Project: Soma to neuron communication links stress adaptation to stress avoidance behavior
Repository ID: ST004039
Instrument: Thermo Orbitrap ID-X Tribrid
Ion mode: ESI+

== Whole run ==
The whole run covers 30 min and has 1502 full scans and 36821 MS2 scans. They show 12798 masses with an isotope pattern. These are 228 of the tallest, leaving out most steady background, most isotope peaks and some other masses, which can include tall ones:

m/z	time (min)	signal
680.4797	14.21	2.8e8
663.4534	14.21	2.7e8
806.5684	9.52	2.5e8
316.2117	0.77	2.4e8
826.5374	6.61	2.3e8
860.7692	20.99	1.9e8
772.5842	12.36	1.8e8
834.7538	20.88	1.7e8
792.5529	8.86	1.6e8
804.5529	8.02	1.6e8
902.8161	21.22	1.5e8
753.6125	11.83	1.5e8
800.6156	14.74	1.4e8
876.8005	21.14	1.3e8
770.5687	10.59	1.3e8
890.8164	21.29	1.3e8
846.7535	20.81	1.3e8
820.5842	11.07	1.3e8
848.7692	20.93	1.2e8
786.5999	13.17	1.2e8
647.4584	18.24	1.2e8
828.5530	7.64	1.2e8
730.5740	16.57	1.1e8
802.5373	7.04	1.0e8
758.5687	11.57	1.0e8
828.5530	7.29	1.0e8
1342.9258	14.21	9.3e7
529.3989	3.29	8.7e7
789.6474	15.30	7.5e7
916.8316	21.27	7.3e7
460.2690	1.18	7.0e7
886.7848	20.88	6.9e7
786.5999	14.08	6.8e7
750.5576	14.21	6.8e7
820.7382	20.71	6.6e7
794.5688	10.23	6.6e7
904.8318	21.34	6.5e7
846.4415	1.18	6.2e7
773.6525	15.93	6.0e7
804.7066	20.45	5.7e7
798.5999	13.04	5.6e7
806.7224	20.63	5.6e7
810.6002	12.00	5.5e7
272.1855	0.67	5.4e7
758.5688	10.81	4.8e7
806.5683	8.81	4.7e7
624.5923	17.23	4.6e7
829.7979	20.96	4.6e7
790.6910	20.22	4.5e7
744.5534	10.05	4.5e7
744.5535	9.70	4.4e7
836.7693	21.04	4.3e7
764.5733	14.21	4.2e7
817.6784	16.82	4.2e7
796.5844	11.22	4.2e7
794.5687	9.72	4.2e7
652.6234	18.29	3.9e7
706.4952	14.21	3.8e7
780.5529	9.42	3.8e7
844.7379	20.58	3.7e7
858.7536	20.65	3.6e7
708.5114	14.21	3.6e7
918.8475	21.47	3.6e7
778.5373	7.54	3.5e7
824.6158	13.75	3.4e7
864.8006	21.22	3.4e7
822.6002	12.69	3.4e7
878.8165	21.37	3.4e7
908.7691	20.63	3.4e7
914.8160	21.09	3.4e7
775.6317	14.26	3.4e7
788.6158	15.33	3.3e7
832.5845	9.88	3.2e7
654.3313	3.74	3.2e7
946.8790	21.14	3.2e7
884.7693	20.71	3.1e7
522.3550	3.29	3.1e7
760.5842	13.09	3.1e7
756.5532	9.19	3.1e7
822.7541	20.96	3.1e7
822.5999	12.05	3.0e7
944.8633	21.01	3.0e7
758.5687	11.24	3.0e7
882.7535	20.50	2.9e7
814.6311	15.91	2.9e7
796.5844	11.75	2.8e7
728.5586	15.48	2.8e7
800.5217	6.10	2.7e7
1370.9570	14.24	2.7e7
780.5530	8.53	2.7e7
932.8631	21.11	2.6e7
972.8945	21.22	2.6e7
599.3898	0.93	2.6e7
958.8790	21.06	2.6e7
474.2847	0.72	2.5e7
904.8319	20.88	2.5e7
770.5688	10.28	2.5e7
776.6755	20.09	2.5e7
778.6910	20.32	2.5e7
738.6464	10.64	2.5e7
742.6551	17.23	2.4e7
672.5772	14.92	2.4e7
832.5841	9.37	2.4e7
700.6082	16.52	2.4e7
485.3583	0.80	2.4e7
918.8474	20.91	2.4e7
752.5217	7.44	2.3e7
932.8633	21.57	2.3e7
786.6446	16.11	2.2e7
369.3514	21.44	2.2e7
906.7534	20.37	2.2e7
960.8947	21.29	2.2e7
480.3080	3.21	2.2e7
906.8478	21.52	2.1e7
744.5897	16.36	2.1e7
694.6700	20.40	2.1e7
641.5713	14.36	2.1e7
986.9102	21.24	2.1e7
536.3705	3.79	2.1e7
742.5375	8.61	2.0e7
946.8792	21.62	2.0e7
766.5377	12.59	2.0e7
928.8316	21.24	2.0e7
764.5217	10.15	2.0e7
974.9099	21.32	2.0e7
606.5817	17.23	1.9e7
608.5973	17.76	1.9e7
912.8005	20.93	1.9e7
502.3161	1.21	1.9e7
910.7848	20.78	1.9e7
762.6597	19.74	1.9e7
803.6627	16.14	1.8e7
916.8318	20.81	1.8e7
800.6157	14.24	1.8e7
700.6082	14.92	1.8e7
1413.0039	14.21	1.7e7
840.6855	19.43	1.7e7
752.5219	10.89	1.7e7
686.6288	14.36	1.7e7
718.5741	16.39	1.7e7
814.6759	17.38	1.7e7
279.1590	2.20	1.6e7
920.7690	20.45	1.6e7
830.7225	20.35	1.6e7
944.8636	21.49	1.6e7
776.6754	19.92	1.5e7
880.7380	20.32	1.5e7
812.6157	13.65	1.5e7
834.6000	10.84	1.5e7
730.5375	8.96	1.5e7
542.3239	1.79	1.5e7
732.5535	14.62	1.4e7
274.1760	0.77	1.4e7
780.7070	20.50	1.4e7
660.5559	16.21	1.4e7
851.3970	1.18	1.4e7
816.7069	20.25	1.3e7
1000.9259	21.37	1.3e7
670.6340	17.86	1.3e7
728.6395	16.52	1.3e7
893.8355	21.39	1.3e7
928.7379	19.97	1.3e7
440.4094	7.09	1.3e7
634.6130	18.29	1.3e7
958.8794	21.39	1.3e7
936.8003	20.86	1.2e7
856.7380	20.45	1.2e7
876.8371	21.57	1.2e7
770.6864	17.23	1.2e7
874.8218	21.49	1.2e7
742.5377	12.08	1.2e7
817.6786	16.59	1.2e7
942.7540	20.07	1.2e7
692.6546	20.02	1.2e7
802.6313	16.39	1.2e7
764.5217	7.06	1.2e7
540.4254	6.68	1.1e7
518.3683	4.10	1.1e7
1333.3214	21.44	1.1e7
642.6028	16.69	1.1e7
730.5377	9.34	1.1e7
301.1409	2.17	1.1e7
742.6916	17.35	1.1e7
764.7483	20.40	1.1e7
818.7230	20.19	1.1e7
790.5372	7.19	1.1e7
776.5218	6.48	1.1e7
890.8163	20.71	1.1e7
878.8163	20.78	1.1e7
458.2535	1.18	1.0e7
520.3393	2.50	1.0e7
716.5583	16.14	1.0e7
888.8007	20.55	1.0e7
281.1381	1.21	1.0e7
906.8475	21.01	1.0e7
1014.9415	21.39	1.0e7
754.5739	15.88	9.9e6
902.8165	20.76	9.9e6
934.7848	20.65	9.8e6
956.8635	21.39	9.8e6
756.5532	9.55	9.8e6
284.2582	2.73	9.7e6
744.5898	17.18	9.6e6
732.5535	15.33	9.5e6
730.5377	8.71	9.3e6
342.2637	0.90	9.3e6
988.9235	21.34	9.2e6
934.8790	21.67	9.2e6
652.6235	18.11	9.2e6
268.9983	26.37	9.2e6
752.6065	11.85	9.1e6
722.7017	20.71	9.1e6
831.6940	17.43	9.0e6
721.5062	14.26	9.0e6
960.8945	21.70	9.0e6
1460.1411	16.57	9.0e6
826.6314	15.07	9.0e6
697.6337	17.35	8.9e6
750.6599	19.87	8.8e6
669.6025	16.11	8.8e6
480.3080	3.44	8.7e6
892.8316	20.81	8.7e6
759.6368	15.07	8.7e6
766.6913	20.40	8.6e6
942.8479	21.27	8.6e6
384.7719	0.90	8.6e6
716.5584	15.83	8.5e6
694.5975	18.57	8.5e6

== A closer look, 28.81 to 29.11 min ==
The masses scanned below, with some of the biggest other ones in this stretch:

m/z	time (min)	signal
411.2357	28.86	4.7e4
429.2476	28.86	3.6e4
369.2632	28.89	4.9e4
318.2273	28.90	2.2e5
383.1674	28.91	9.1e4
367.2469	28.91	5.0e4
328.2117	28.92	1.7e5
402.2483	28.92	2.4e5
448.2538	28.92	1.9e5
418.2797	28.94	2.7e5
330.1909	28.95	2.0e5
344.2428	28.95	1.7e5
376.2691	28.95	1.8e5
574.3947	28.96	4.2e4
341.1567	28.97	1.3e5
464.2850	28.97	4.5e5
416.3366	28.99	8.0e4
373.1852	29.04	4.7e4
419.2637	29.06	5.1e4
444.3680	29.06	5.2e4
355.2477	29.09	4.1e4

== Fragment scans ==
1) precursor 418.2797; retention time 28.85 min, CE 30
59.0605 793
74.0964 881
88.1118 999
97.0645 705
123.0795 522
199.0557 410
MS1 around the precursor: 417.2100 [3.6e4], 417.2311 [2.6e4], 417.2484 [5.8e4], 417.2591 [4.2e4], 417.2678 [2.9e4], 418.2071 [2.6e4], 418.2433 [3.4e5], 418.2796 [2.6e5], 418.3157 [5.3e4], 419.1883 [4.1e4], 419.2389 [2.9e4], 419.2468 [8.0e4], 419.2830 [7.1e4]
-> Composition C21H40NO7+; not identified further. A better scan would help confirm this. Confidence 0.91. The spectrum may be mixed.
Peak assignments: 123.0795 C8H11O+; 97.0645 C6H9O+; 88.1118 C5H14N+; 74.0964 C4H12N+

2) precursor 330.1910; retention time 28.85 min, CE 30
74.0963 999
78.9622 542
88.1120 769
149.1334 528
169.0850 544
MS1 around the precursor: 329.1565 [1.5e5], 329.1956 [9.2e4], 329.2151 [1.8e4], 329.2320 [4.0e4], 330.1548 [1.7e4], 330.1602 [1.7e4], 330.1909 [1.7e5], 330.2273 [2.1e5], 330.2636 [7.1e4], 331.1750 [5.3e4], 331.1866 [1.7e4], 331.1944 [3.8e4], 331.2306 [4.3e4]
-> Tentative composition C16H28NO6+. Confidence 0.64. The spectrum may be mixed.
Peak assignments: 169.0850 C9H13O3+; 88.1120 C5H14N+; 74.0963 C4H12N+

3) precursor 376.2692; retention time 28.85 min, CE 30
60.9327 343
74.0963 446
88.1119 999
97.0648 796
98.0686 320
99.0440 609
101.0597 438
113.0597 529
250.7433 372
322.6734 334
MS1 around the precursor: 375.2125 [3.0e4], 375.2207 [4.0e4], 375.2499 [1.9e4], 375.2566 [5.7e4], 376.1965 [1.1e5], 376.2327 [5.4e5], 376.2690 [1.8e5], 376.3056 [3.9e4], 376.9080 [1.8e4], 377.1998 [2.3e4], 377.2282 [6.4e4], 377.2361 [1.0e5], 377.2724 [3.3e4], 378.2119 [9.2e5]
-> Tentative composition C19H38NO6+. Confidence 0.75. The spectrum may be mixed.
Peak assignments: 113.0597 C6H9O2+; 101.0597 C5H9O2+; 99.0440 C5H7O2+; 97.0648 C6H9O+; 88.1119 C5H14N+; 74.0963 C4H12N+

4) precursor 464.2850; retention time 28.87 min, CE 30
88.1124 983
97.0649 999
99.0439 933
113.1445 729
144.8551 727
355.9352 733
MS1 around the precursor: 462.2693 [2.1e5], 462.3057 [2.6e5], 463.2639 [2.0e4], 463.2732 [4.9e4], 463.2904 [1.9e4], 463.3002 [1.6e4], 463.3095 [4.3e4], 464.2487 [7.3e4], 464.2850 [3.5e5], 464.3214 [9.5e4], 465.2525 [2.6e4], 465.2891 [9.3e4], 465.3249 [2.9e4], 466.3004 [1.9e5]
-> Tentative composition C22H42NO9+. A better scan would help confirm this. Confidence 0.74.
Peak assignments: 99.0439 C5H7O2+; 97.0649 C6H9O+

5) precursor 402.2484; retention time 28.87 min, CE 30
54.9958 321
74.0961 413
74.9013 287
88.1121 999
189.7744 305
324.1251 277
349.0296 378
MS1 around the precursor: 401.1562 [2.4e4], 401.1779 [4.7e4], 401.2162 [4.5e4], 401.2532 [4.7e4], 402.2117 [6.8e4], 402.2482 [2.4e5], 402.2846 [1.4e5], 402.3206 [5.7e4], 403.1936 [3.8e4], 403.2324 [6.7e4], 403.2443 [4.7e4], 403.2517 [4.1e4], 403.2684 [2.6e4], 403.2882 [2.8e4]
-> Tentative composition C20H36NO7+. A better scan would help confirm this. Much of the strong signal is not assigned to this ion. The spectrum may be mixed.

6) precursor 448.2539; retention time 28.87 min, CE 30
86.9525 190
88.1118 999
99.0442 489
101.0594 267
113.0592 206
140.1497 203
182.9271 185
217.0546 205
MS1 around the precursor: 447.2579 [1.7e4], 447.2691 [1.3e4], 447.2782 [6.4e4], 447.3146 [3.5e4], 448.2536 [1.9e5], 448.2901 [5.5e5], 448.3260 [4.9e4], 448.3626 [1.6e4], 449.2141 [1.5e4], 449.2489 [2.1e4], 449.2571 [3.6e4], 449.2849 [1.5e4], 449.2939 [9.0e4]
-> Tentative composition C21H38NO9+. Confidence 0.57. The spectrum may be mixed.
Peak assignments: 217.0546 C5H13O9+; 113.0592 C6H9O2+; 101.0594 C5H9O2+; 99.0442 C5H7O2+; 88.1118 C5H14N+

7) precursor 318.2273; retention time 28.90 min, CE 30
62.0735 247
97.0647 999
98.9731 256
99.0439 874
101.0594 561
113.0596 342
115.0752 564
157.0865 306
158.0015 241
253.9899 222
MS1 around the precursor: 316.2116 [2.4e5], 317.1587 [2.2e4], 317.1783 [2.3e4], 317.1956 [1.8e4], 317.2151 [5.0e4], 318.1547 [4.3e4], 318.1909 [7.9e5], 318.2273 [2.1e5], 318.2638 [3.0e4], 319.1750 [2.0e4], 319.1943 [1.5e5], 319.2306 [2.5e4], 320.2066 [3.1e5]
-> Tentative composition C16H32NO5+. Confidence 0.57. The spectrum may be mixed.
Peak assignments: 157.0865 C8H13O3+; 115.0752 C6H11O2+; 113.0596 C6H9O2+; 101.0594 C5H9O2+; 99.0439 C5H7O2+; 97.0647 C6H9O+

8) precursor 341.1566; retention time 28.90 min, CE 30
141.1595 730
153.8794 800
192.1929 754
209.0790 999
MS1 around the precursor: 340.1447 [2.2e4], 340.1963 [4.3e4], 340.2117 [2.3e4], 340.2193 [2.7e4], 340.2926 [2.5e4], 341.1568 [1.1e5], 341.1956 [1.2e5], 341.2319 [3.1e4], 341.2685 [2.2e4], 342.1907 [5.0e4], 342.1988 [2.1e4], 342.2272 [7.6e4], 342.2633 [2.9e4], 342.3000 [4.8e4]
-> Tentative composition C15H26NaO7+. Another ion of the same compound would help confirm this. Much of the strong signal is not assigned to this ion. The spectrum may be mixed.

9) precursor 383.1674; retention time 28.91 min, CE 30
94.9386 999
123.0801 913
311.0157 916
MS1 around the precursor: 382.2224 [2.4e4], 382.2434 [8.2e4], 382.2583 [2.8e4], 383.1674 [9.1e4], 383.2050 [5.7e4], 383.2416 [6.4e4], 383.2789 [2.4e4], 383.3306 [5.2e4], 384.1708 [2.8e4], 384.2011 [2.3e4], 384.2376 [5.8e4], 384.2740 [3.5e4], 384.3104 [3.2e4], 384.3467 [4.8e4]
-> Tentative composition C17H28NaO8+. Another ion of the same compound would help confirm this. The spectrum may be mixed.

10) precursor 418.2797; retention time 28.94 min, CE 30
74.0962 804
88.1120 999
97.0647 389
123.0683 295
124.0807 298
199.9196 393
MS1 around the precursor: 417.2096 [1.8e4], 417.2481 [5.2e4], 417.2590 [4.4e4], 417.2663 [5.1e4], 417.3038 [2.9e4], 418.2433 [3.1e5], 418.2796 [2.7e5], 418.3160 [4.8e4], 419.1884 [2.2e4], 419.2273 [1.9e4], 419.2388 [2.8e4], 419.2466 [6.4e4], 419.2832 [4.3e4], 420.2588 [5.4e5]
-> Composition C21H40NO7+; not identified further. A better scan would help confirm this. Confidence 0.91. The spectrum may be mixed.
Peak assignments: 123.0683 C7H9NO+•; 97.0647 C6H9O+; 88.1120 C5H14N+; 74.0962 C4H12N+

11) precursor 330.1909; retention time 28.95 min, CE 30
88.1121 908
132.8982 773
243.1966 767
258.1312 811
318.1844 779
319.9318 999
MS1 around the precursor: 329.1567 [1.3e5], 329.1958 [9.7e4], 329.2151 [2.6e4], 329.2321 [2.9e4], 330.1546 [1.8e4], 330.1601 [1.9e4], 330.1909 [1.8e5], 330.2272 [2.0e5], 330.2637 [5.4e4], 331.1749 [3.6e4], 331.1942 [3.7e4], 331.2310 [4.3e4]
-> Composition C16H28NO6+; not identified further. A better scan would help confirm this. Much of the strong signal is not assigned to this ion. The spectrum may be mixed.

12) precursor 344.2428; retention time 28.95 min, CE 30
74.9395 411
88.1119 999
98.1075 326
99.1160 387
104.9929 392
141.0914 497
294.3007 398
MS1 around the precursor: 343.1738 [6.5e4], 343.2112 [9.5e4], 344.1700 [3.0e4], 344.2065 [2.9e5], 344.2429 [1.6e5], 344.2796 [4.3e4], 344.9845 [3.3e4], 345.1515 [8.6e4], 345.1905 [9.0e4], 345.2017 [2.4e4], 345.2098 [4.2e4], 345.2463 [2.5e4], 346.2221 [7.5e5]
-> Tentative composition C18H34NO5+. Confidence 0.59. The spectrum may be mixed.
Peak assignments: 141.0914 C8H13O2+; 99.1160 C7H15+; 88.1119 C5H14N+

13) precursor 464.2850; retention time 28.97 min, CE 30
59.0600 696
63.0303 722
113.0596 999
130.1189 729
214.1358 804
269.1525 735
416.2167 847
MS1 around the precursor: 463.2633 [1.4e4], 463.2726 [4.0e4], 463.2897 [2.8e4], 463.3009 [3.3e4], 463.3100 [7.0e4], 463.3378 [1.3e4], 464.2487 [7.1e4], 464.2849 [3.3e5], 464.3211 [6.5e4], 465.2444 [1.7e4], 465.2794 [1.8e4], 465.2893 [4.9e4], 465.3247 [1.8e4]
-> Tentative composition C22H42NO9+. A better scan would help confirm this. Much of the strong signal is not assigned to this ion.

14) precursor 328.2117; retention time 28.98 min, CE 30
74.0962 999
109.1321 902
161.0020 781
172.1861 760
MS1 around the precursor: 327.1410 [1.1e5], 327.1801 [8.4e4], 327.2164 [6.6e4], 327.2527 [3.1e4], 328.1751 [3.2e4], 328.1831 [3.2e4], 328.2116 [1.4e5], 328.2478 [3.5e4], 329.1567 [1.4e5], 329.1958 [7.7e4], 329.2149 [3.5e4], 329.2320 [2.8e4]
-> Tentative composition C17H30NO5+. Another ion of the same compound would help confirm this. Much of the strong signal is not assigned to this ion. The spectrum may be mixed.

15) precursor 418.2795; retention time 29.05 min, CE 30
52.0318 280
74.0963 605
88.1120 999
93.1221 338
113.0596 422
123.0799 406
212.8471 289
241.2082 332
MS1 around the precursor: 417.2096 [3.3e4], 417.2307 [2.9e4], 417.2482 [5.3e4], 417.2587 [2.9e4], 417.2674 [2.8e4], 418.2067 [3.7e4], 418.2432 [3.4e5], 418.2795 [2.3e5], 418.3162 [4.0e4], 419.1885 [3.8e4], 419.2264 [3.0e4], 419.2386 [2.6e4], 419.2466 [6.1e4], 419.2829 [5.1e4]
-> Tentative composition C21H40NO7+. A better scan would help confirm this. Confidence 0.88. The spectrum may be mixed.
Peak assignments: 123.0799 C8H11O+; 113.0596 C6H9O2+; 88.1120 C5H14N+; 74.0963 C4H12N+

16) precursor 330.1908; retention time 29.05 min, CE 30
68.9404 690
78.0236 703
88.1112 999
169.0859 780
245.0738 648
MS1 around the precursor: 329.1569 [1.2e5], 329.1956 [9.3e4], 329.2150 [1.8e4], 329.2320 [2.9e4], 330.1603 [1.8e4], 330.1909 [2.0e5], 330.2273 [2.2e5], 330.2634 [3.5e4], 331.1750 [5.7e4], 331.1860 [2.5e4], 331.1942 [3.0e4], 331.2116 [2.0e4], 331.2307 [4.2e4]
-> Tentative composition C16H28NO6+. Much of the strong signal is not assigned to this ion. The spectrum may be mixed.

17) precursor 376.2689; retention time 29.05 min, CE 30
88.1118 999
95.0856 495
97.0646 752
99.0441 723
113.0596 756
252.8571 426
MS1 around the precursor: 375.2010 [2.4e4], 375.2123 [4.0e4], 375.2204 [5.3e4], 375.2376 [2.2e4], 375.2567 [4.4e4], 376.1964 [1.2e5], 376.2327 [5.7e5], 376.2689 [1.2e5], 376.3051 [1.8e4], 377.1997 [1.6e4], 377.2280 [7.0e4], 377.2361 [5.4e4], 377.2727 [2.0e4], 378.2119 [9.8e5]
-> Tentative composition C19H38NO6+. Confidence 0.68. The spectrum may be mixed.
Peak assignments: 113.0596 C6H9O2+; 99.0441 C5H7O2+; 97.0646 C6H9O+; 95.0856 C7H11+; 88.1118 C5H14N+

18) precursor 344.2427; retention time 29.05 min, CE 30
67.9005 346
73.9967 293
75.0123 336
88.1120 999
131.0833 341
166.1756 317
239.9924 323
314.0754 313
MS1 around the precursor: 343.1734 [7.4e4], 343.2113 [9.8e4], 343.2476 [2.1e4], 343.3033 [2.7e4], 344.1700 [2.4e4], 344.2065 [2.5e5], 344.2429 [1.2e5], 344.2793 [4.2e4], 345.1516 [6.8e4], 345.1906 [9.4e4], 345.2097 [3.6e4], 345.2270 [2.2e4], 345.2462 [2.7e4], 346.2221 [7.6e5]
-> Tentative composition C18H34NO5+. A better scan would help confirm this. Much of the strong signal is not assigned to this ion. The spectrum may be mixed.

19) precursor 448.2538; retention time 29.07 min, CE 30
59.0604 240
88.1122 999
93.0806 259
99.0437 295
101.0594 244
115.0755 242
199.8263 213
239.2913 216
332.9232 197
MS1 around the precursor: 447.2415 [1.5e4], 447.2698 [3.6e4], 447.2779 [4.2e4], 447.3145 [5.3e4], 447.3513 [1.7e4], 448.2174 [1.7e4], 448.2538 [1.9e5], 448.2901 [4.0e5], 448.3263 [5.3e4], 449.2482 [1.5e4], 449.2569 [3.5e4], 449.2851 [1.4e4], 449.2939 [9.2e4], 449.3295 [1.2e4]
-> Fragments with one fitting formula: 115.0755 C6H11O2+, 101.0594 C5H9O2+, 99.0437 C5H7O2+, 88.1122 C5H14N+, 59.0604 C2H7N2+. The spectrum may be mixed.

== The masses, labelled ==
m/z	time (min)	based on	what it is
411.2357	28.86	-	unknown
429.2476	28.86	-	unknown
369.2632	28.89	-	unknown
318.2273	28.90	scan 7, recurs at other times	tentatively C16H32NO5+ (the spectrum may be mixed) (perhaps background, or a peak's tail)
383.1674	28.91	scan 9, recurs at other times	tentatively C17H28NaO8+ (the spectrum may be mixed) (perhaps background, or a peak's tail)
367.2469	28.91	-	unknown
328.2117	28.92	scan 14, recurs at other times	tentatively C17H30NO5+ (the spectrum may be mixed) (perhaps background, or a peak's tail)
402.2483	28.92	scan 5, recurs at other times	tentatively C20H36NO7+ (the spectrum may be mixed) (perhaps background, or a peak's tail)
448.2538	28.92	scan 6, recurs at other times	tentatively C21H38NO9+ (the spectrum may be mixed) (perhaps background, or a peak's tail)
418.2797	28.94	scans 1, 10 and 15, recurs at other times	probably C21H40NO7+ (the spectrum may be mixed) (perhaps background, or a peak's tail)
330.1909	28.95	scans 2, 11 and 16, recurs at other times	tentatively C16H28NO6+ (the spectrum may be mixed) (perhaps background, or a peak's tail)
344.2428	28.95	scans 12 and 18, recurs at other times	tentatively C18H34NO5+ (the spectrum may be mixed) (perhaps background, or a peak's tail)
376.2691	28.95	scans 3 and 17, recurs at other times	tentatively C19H38NO6+ (the spectrum may be mixed) (perhaps background, or a peak's tail)
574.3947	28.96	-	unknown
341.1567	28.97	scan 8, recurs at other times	tentatively C15H26NaO7+ (the spectrum may be mixed) (perhaps background, or a peak's tail)
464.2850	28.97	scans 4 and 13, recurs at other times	tentatively C22H42NO9+ (perhaps background, or a peak's tail)
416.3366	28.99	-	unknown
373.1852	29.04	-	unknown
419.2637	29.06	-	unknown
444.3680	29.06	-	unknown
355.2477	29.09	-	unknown